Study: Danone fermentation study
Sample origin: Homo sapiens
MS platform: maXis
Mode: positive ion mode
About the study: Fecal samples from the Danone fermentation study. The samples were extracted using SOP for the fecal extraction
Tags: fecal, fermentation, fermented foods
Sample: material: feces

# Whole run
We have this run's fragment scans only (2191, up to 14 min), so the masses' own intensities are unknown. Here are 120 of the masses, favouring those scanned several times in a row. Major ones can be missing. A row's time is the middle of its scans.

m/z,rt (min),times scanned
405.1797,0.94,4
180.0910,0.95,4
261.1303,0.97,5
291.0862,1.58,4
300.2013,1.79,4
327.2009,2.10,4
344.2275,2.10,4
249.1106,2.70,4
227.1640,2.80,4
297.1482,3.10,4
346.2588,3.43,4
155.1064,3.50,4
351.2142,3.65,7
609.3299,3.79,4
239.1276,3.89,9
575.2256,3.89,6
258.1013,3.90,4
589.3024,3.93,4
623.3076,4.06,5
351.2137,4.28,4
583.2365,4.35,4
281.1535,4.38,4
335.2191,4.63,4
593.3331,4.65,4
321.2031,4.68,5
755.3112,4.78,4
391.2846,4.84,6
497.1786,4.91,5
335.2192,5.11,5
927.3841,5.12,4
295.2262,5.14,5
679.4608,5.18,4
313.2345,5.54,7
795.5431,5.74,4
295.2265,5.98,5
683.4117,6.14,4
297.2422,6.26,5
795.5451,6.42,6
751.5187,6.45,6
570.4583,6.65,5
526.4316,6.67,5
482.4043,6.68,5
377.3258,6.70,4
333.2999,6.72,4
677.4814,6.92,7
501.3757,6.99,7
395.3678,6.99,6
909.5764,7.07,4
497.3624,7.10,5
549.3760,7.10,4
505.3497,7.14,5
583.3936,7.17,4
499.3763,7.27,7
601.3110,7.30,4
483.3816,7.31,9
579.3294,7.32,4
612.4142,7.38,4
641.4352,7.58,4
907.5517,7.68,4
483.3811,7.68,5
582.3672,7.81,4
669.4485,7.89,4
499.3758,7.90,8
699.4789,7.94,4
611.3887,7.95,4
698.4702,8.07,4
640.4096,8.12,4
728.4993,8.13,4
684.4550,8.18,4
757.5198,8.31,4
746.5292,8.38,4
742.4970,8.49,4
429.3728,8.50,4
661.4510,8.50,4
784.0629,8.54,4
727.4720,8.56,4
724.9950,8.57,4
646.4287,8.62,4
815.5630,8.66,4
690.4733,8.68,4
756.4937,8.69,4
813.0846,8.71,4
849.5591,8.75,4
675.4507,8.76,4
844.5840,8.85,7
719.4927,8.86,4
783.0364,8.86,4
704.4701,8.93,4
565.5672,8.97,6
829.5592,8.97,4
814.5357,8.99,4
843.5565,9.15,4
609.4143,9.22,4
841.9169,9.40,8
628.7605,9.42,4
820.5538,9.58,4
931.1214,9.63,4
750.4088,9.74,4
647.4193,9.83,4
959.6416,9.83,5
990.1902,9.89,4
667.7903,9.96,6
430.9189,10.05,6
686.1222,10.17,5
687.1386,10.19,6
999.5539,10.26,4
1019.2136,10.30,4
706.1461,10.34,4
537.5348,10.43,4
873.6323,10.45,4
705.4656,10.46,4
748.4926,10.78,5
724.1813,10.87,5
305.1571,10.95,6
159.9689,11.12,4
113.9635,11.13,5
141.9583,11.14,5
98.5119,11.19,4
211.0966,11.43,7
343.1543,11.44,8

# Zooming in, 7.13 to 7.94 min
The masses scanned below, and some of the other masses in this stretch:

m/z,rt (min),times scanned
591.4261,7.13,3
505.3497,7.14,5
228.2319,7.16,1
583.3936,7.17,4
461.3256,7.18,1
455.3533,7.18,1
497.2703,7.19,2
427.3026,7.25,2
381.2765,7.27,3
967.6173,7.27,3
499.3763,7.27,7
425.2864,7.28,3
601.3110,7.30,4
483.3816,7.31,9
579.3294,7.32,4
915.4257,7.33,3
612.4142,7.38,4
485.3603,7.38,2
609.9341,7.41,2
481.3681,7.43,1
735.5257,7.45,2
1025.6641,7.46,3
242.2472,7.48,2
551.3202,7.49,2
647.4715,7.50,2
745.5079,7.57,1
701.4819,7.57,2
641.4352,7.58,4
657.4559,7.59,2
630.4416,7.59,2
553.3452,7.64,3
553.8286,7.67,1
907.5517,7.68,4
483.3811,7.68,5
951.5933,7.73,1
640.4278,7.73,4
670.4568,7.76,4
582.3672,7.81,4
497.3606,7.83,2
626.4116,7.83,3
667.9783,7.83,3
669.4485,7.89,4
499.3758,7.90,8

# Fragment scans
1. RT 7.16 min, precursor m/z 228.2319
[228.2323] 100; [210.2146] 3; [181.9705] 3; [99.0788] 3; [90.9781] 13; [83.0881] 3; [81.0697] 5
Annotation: Composition C14H30NO+; not identified further. A better scan would help confirm this.

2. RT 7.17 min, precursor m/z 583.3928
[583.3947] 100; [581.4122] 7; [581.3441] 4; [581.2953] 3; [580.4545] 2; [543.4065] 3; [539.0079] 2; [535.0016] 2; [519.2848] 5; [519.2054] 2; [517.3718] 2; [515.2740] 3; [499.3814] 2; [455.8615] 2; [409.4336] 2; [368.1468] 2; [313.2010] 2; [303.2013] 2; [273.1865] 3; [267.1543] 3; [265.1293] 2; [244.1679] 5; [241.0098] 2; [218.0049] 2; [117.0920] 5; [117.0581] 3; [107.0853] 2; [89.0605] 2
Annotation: Ion formula probably C34H56NaO6+. This ion alone may not settle the call.

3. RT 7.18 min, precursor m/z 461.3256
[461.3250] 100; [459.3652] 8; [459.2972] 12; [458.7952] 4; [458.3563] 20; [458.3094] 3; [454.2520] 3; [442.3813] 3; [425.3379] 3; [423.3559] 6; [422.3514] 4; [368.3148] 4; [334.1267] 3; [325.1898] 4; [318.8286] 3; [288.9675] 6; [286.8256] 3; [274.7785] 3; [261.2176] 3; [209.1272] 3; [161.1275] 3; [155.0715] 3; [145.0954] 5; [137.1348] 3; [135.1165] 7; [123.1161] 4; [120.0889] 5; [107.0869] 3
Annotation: Ion formula probably C28H45O5+. A better scan would help confirm this.

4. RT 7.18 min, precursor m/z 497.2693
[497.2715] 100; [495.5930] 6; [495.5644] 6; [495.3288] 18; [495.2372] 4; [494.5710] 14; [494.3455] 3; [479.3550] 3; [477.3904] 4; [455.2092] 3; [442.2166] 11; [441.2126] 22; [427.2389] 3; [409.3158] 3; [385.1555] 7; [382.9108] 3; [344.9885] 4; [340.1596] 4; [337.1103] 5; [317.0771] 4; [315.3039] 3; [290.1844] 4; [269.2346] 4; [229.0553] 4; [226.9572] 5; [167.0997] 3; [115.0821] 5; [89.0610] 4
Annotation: Ion formula probably C28H42NaO4S+. A better scan would help confirm this.

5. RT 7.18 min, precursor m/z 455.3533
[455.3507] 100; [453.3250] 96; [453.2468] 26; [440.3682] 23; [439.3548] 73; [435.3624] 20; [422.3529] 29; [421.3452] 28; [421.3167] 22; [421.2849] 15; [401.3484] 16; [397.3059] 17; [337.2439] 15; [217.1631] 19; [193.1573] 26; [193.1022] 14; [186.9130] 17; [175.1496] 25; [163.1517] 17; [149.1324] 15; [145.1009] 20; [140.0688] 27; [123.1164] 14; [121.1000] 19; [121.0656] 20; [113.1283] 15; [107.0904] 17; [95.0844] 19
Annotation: Ion formula probably C30H47O3+.

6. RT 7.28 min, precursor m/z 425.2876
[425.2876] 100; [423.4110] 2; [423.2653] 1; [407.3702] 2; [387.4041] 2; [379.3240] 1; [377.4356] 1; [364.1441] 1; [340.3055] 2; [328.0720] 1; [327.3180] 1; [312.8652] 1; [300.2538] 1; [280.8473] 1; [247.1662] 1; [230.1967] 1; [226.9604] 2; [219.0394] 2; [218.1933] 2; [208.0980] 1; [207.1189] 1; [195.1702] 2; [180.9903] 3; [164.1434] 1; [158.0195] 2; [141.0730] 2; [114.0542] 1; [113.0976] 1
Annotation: Ion formula probably C22H42NaO6+. A better scan would help confirm this.

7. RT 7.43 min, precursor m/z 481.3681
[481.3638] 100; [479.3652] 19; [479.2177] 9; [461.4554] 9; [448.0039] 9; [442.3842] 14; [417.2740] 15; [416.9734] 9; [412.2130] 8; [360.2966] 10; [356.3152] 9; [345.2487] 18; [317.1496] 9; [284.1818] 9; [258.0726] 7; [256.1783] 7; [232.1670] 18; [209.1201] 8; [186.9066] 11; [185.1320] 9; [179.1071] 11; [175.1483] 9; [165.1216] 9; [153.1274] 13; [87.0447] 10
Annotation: Ion formula probably C32H49O3+. This ion alone may not settle the call.

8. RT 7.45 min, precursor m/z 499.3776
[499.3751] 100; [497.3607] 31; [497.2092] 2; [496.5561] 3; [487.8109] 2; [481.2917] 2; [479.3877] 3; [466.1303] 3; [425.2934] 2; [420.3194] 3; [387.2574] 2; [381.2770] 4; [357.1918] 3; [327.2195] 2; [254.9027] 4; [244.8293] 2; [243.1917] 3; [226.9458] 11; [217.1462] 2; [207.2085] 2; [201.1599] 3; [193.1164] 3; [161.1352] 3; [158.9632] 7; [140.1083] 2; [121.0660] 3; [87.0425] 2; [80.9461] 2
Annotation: Composition C32H51O4+; not identified further. A better scan would help confirm this.

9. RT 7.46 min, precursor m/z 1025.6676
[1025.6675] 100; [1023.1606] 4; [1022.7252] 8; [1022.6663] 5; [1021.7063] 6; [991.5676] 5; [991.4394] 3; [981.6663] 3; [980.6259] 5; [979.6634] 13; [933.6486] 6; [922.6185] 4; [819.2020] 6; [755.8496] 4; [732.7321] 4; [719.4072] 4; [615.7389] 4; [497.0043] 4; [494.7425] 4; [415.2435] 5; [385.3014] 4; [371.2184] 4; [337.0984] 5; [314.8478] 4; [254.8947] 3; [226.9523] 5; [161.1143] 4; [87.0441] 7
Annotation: Losses from the precursor: CH2O2 to 979.6634. By mass alone: 87.0441 C4H7O2+. No confident formula. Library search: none.

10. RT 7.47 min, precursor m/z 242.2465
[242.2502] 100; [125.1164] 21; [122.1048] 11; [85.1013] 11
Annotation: Ion formula probably C15H32NO+. A better scan would help confirm this.

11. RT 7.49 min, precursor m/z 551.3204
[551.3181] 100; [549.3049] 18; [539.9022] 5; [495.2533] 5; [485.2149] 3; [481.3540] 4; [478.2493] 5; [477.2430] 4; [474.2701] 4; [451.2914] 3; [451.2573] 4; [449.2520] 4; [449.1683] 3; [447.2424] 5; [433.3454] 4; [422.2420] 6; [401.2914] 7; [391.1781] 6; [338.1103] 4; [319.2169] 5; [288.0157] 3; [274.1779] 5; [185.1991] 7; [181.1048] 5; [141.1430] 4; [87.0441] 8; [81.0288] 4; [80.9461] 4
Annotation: Ion formula probably C28H48NaO9+. This ion alone may not settle the call.

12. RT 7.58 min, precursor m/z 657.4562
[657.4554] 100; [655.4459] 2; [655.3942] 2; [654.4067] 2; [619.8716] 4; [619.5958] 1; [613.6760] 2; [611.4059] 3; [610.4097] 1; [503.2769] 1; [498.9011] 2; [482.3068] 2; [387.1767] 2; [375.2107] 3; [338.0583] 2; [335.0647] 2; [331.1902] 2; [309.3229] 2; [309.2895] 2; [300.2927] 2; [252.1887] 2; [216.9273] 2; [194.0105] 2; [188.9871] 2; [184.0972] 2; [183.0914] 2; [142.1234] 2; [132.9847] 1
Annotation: Ion formula probably C34H66NaO10+. This ion alone may not settle the call.

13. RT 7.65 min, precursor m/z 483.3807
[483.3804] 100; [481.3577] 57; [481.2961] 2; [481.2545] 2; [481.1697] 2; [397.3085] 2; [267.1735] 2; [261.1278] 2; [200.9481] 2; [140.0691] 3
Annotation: Ion formula probably C30H52NaO3+. A better scan would help confirm this.

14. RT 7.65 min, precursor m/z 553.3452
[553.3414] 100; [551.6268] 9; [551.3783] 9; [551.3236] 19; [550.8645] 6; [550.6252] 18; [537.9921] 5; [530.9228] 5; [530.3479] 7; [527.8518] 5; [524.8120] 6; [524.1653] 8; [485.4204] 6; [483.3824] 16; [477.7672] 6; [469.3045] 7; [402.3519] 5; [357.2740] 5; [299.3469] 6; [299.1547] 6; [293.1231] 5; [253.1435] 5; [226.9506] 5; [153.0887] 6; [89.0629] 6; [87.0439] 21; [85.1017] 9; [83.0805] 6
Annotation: By mass alone: 87.0439 C4H7O2+, 85.1017 C6H13+. No confident formula. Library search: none.

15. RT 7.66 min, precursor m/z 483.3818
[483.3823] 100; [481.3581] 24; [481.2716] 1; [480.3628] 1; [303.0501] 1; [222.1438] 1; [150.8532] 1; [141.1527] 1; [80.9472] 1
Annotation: Ion formula probably C30H52NaO3+. A better scan would help confirm this.

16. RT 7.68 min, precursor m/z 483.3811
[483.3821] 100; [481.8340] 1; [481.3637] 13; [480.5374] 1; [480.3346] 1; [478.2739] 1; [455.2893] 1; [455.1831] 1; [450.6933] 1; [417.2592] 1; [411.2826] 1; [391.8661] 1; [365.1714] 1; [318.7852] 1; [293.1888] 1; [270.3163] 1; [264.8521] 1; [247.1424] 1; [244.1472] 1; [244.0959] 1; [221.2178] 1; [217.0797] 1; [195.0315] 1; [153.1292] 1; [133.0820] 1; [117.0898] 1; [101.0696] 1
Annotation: Ion formula probably C30H52NaO3+.

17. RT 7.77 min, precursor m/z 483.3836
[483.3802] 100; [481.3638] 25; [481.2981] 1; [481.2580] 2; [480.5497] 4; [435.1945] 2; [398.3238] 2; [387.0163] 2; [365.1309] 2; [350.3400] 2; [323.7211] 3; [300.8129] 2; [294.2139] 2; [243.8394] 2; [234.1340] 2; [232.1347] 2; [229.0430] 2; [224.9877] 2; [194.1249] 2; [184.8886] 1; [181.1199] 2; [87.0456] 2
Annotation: Ion formula probably C30H52NaO3+. A better scan would help confirm this.

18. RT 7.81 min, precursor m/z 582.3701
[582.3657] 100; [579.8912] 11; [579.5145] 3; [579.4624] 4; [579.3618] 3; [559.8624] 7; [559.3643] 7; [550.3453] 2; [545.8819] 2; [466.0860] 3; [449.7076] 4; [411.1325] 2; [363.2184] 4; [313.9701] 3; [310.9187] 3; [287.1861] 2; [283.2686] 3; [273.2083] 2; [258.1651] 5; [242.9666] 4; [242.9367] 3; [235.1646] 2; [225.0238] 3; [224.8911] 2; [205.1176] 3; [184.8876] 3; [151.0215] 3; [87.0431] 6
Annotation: Losses from the precursor: CH4O to 550.3453. By mass alone: 87.0431 C4H7O2+. No confident formula. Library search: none.

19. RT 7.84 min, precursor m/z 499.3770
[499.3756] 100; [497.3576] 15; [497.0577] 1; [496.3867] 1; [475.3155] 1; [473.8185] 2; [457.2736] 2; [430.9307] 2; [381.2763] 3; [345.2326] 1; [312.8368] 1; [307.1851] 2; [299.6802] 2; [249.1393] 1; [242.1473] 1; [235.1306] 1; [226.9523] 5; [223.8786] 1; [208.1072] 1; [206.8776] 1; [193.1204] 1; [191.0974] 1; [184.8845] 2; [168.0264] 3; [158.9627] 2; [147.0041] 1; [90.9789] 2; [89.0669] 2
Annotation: Ion formula probably C30H52NaO4+. A better scan would help confirm this.

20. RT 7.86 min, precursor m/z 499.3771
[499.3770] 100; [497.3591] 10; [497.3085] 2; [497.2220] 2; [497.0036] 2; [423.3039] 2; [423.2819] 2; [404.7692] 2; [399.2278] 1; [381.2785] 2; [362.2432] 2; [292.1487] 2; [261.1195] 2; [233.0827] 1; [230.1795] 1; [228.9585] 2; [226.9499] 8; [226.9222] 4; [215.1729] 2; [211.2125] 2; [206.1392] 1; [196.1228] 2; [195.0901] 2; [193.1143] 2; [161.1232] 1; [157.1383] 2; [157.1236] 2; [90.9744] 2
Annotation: Ion formula probably C30H52NaO4+. A better scan would help confirm this.

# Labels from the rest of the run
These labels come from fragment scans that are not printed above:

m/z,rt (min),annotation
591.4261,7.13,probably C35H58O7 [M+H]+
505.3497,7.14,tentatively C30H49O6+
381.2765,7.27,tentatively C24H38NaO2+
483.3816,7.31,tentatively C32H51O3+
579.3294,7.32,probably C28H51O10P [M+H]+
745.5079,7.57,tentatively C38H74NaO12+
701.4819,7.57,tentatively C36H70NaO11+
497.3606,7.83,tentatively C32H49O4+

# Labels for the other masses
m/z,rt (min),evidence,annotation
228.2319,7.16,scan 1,probably C14H30NO+
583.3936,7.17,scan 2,tentatively C34H56NaO6+
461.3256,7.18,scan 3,tentatively C28H45O5+
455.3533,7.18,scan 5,tentatively C30H47O3+
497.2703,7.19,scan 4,tentatively C28H42NaO4S+
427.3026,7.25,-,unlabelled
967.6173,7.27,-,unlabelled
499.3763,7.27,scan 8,probably C32H51O4+
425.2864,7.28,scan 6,tentatively C22H42NaO6+
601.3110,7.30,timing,probably [M+Na]+ of the molecule that gives 579.3294 (C28H51O10P)
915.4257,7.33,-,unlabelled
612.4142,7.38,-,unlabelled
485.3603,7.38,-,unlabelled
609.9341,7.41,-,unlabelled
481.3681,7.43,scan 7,tentatively C32H49O3+
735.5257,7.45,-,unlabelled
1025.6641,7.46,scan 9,unlabelled
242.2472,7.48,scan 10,tentatively C15H32NO+
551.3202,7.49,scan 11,tentatively C28H48NaO9+
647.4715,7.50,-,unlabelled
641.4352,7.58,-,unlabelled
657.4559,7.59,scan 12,tentatively C34H66NaO10+
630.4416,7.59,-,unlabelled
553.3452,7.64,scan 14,unlabelled
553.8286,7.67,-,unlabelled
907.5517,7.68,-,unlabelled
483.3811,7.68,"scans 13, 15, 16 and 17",tentatively C30H52NaO3+
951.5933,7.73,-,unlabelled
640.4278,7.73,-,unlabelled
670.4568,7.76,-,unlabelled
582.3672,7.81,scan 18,unlabelled
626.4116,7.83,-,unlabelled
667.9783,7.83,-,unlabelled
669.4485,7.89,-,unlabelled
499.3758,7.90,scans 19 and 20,tentatively C30H52NaO4+

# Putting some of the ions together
- At 7.32 min, 2 masses probably come from one molecule, C28H51O10P: 579.3294 [M+H]+ and 601.3110 [M+Na]+.